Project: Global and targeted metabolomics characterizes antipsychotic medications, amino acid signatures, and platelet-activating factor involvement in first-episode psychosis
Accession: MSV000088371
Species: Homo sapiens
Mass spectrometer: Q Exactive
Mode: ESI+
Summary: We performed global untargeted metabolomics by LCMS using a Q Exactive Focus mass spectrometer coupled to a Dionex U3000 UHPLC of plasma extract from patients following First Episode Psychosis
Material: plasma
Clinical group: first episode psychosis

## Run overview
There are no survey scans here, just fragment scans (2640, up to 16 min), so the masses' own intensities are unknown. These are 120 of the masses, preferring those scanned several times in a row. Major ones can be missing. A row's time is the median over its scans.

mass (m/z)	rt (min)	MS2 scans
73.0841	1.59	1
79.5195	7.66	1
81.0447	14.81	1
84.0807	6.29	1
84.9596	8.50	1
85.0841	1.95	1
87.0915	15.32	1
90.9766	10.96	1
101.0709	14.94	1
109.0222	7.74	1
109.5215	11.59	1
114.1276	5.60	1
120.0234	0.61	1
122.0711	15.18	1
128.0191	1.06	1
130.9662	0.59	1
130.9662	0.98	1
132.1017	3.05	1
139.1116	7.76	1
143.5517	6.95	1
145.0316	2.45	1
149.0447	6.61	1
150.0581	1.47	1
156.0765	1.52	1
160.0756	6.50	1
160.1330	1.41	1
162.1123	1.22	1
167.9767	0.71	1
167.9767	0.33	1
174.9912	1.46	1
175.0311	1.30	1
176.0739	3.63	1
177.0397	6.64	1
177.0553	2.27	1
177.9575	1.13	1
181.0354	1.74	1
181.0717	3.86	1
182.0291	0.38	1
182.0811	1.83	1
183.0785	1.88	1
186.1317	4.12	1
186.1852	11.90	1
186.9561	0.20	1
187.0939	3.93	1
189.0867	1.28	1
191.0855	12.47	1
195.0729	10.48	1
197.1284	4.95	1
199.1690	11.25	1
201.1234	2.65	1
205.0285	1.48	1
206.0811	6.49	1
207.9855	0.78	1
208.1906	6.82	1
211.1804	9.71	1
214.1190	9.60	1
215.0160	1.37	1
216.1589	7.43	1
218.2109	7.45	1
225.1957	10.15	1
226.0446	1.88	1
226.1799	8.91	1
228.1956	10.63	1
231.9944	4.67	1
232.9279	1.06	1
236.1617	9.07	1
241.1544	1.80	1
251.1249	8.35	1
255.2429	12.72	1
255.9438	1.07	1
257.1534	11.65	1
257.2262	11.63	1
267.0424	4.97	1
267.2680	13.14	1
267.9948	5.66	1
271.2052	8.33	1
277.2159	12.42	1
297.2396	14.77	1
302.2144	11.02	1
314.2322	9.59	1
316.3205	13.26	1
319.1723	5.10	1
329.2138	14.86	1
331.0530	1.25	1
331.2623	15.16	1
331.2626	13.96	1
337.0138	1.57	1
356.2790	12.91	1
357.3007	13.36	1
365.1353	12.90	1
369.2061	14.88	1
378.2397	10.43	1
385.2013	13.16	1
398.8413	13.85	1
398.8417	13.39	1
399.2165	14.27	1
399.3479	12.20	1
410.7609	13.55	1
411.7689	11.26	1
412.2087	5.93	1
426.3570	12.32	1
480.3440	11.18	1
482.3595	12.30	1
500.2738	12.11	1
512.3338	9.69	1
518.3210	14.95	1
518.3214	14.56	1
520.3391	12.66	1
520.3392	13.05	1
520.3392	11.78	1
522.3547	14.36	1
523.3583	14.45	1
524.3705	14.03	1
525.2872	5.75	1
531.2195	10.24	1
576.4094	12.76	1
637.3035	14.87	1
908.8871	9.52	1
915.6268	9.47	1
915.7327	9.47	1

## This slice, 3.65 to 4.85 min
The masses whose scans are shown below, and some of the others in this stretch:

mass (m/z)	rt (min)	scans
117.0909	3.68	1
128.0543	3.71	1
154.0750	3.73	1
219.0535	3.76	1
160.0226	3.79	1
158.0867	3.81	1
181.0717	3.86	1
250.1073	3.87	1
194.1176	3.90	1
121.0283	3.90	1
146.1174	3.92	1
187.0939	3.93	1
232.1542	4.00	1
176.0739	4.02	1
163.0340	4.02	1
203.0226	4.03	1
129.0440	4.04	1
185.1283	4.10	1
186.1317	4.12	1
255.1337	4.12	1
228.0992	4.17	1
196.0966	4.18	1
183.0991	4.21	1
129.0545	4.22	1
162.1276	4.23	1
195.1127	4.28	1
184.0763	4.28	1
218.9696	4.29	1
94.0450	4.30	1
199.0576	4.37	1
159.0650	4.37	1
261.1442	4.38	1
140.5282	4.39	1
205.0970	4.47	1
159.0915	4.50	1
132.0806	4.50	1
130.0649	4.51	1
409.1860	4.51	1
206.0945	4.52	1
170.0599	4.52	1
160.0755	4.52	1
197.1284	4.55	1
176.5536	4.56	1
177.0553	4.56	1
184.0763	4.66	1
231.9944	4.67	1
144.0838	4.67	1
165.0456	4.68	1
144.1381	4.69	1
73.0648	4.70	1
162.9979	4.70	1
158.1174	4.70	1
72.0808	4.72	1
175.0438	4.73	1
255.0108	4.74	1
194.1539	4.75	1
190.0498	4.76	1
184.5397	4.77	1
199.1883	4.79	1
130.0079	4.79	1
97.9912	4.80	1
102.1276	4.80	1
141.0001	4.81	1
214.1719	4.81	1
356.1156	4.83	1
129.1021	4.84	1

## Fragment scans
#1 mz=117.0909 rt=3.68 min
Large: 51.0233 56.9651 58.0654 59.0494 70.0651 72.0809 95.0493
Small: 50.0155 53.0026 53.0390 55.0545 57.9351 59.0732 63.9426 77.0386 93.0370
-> By mass alone: 72.0809 C4H10N+, 70.0651 C4H8N+, 59.0494 C3H7O+, 58.0654 C3H8N+, 55.0545 C4H7+. Commonly read as 70.0651 (proline immonium), though other structures fit. No confident formula. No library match.

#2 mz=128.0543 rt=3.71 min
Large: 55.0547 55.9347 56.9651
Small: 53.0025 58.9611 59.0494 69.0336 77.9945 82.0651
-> By mass alone: 82.0651 C5H8N+, 59.0494 C3H7O+, 55.0547 C4H7+. No confident formula. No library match.

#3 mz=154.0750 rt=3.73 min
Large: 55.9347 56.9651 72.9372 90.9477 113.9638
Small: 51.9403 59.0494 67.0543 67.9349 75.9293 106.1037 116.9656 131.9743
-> By mass alone: 59.0494 C3H7O+. No confident formula. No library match.

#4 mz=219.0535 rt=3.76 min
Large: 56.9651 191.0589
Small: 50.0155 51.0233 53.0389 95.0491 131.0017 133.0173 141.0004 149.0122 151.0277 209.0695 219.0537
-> Losses from the precursor: CO to 191.0589. By mass alone: 95.0491 C6H7O+, 53.0389 C4H5+, 51.0233 C4H3+. No confident formula. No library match.

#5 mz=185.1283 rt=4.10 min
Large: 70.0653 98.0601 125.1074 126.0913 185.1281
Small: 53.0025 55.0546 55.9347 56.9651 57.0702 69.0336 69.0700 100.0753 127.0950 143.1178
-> Ion formula C9H17N2O2+; adduct and structure open. Estimated probability 1.00. Likely class: Pyrrolidines.

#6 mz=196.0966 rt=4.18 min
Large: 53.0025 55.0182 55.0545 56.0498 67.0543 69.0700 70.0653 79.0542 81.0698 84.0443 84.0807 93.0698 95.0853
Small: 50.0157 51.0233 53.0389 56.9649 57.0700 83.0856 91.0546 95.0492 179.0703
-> Likely formula C10H13NO3 ([M+H]+, ion C10H14NO3+). Estimated probability 0.95.
Ranked candidates for C10H13NO3 [M+H]+:
- Tyrosine methyl ester, COC(=O)C(N)Cc1ccc(O)cc1: 0.12
- something else: 0.88

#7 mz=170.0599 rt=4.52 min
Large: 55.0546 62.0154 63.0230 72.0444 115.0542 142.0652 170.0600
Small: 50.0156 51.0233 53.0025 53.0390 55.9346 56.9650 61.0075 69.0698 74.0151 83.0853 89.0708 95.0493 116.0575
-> Ion formula C11H8NO+; adduct and structure open. Estimated probability 1.00.

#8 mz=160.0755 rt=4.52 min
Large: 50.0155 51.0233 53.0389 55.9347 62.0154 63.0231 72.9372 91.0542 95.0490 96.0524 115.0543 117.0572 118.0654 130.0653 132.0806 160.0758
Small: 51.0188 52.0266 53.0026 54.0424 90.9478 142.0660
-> Likely formula C10H9NO ([M+H]+, ion C10H10NO+). Estimated probability 0.83.
Ranked candidates for C10H9NO [M+H]+:
- Indole-3-acetaldehyde, O=CCc1c[nH]c2ccccc12: 0.13
- something else: 0.87

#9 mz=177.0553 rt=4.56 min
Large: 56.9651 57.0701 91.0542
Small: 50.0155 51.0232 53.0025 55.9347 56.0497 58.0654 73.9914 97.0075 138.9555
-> Losses from the precursor: C3H2O3 to 91.0542. By mass alone: 91.0542 C7H7+. Commonly read as 91.0542 (benzyl or tropylium), though other structures fit. No confident formula. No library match.

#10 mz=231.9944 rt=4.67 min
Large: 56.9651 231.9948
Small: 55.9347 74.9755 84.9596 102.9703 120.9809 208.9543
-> Likely inorganic or metal-containing ion. Estimated probability 0.80.

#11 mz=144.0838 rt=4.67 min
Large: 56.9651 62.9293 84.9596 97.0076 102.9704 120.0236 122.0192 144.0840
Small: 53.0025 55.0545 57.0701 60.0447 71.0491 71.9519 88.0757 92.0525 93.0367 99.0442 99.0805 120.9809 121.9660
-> No confident formula. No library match.

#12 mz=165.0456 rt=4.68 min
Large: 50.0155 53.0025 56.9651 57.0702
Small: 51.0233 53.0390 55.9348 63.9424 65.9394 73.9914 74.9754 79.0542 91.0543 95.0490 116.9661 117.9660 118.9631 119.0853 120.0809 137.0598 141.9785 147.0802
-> By mass alone: 91.0543 C7H7+, 79.0542 C6H7+, 51.0233 C4H3+. No confident formula. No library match.

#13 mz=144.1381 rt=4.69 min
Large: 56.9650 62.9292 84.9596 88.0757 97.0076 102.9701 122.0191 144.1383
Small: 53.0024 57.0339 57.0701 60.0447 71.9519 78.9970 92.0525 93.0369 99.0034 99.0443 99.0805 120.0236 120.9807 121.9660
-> Losses from the precursor: C2H7N to 99.0805, C4H8 to 88.0757. Ion formula probably C8H18NO+. A better scan would help confirm this. Much of the strong signal is not assigned to this ion.

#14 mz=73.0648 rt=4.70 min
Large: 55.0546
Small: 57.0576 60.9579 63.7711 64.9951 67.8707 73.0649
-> Losses from the precursor: H2O to 55.0546. Likely formula C4H8O ([M+H]+, ion C4H9O+). Estimated probability 0.95.
Ranked candidates for C4H8O [M+H]+:
- Tetrahydrofuran, C1CCOC1: 0.34
- Butanone, CCC(C)=O: 0.08
- 2-methylpropanal, CC(C)C=O: 0.06
- Cyclobutanol, OC1CCC1: 0.03
- something else: 0.49

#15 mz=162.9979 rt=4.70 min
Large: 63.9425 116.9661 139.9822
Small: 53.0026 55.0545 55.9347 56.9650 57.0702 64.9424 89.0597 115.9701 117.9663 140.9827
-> Likely inorganic or metal-containing ion. Estimated probability 0.80.

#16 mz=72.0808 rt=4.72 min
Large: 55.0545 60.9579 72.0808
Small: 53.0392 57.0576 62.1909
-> Losses from the precursor: NH3 to 55.0545. Ion formula C4H10N+; adduct and structure open. Estimated probability 1.00.

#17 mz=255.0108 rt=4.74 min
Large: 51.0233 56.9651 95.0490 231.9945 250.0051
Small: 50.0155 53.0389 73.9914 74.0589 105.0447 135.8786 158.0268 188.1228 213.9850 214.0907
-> By mass alone: 53.0389 C4H5+, 51.0233 C4H3+. No confident formula. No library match.

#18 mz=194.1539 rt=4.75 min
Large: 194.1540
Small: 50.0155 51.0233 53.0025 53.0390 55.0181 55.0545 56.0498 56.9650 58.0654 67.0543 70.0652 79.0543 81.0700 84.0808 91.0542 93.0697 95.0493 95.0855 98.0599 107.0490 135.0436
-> Ion formula probably C12H20NO+. Estimated probability 0.75.

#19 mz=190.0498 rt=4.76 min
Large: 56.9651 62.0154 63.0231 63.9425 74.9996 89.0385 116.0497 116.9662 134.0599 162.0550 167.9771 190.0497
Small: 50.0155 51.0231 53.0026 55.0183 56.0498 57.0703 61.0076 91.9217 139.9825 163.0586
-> Losses from the precursor: CO to 162.0550, C2H2O3 to 116.0497. [M+H]+ of C10H7NO3; best candidate, uncertain: Kynurenic acid, O=C(O)c1cc(=O)c2ccccc2[nH]1. Estimated probability 0.52.
Ranked candidates for C10H7NO3 [M+H]+:
- Kynurenic acid, O=C(O)c1cc(=O)c2ccccc2[nH]1: 0.52
- 8-hydroxy-2-quinolinecarboxylic acid, O=C(O)c1ccc2cccc(O)c2n1: 0.26
- 3-Hydroxyquinoline-2-carboxylic acid, O=C(O)c1nc2ccccc2cc1O: 0.07
- something else: 0.15

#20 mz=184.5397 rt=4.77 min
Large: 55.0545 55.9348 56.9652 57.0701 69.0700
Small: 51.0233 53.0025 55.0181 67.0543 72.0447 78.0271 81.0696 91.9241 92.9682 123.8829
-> No confident formula. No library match.

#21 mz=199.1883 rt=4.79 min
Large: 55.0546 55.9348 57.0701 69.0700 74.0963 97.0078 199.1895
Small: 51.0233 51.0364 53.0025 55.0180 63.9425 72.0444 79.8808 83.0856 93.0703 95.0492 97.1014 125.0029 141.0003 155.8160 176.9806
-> By mass alone: 74.0963 C4H12N+. No confident formula. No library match.

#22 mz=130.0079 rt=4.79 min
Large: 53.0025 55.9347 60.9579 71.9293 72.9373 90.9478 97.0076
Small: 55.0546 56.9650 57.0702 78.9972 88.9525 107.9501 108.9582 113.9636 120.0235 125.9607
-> Likely inorganic or metal-containing ion. Estimated probability 0.80.

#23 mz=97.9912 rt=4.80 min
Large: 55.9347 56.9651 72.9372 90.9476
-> Likely inorganic or metal-containing ion. Estimated probability 0.80.

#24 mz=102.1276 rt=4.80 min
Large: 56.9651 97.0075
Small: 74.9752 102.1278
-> Ion formula probably C6H16N+. Much of the strong signal is not assigned to this ion.

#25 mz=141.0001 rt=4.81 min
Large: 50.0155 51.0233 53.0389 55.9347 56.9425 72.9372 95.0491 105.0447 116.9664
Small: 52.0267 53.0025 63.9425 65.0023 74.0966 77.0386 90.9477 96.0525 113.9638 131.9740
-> Ion formula C6H5O2S+; adduct and structure open. Much of the strong signal is not assigned to this ion.

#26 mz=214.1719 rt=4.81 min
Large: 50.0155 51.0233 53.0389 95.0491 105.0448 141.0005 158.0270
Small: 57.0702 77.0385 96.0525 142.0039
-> No confident formula. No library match.

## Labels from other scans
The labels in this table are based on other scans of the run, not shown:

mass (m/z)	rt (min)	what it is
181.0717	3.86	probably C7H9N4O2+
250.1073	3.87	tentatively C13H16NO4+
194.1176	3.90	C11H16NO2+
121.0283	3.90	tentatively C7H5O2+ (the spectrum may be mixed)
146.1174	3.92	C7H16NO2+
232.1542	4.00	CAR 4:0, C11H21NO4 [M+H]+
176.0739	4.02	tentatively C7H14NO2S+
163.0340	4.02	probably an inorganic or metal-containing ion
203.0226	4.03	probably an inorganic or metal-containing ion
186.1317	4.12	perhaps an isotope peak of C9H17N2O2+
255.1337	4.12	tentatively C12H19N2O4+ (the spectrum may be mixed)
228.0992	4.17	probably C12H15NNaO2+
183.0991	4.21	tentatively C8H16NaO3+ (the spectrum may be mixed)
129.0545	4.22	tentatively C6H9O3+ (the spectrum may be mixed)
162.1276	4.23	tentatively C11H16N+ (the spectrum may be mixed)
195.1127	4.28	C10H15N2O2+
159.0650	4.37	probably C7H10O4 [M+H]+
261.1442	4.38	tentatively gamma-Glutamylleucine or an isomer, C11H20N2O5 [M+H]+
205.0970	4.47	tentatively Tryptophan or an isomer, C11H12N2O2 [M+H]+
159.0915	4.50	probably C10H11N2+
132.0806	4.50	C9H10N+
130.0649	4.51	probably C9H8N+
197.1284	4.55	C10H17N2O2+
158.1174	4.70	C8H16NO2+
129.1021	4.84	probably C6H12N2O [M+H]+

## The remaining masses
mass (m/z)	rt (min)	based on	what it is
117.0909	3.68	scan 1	no label
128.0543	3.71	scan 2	no label
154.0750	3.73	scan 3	no label
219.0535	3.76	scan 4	no label
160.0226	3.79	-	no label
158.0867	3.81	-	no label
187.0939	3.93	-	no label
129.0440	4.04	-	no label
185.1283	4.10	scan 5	C9H17N2O2+
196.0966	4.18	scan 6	probably C10H13NO3 [M+H]+
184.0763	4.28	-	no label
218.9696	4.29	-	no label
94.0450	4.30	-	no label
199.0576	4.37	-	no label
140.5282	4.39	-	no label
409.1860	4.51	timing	probably [2M+H]+ of the molecule that gives 205.0970 (tentatively Tryptophan or an isomer)
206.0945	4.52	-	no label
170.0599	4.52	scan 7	C11H8NO+
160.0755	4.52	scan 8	probably C10H9NO [M+H]+
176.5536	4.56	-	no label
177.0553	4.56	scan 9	no label
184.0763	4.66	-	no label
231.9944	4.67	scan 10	probably an inorganic or metal-containing ion
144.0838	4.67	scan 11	no label
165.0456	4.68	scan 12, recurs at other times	no label (perhaps background, or a peak's tail)
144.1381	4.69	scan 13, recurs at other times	tentatively C8H18NO+ (the spectrum may be mixed) (perhaps background, or a peak's tail)
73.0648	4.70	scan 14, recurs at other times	probably C4H8O [M+H]+ (perhaps background, or a peak's tail)
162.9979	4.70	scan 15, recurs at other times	probably an inorganic or metal-containing ion (perhaps background, or a peak's tail)
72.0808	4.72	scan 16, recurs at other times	C4H10N+ (perhaps background, or a peak's tail)
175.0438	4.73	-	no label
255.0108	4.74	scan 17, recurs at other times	no label (perhaps background, or a peak's tail)
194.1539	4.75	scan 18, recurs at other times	tentatively C12H20NO+ (perhaps background, or a peak's tail)
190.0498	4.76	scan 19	tentatively Kynurenic acid, C10H7NO3 [M+H]+
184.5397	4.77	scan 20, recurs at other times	no label (perhaps background, or a peak's tail)
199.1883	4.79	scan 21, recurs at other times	no label (perhaps background, or a peak's tail)
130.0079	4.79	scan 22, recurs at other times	probably an inorganic or metal-containing ion (perhaps background, or a peak's tail)
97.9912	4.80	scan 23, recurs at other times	probably an inorganic or metal-containing ion (perhaps background, or a peak's tail)
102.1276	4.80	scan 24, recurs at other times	tentatively C6H16N+ (the spectrum may be mixed) (perhaps background, or a peak's tail)
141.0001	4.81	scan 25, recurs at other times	probably C6H5O2S+ (the spectrum may be mixed) (perhaps background, or a peak's tail)
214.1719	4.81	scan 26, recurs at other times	no label (perhaps background, or a peak's tail)
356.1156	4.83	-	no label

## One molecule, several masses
- At 4.47 min, 2 masses probably come from one molecule, tentatively Tryptophan or an isomer (C11H12N2O2): 205.0970 [M+H]+ and 409.1860 [2M+H]+.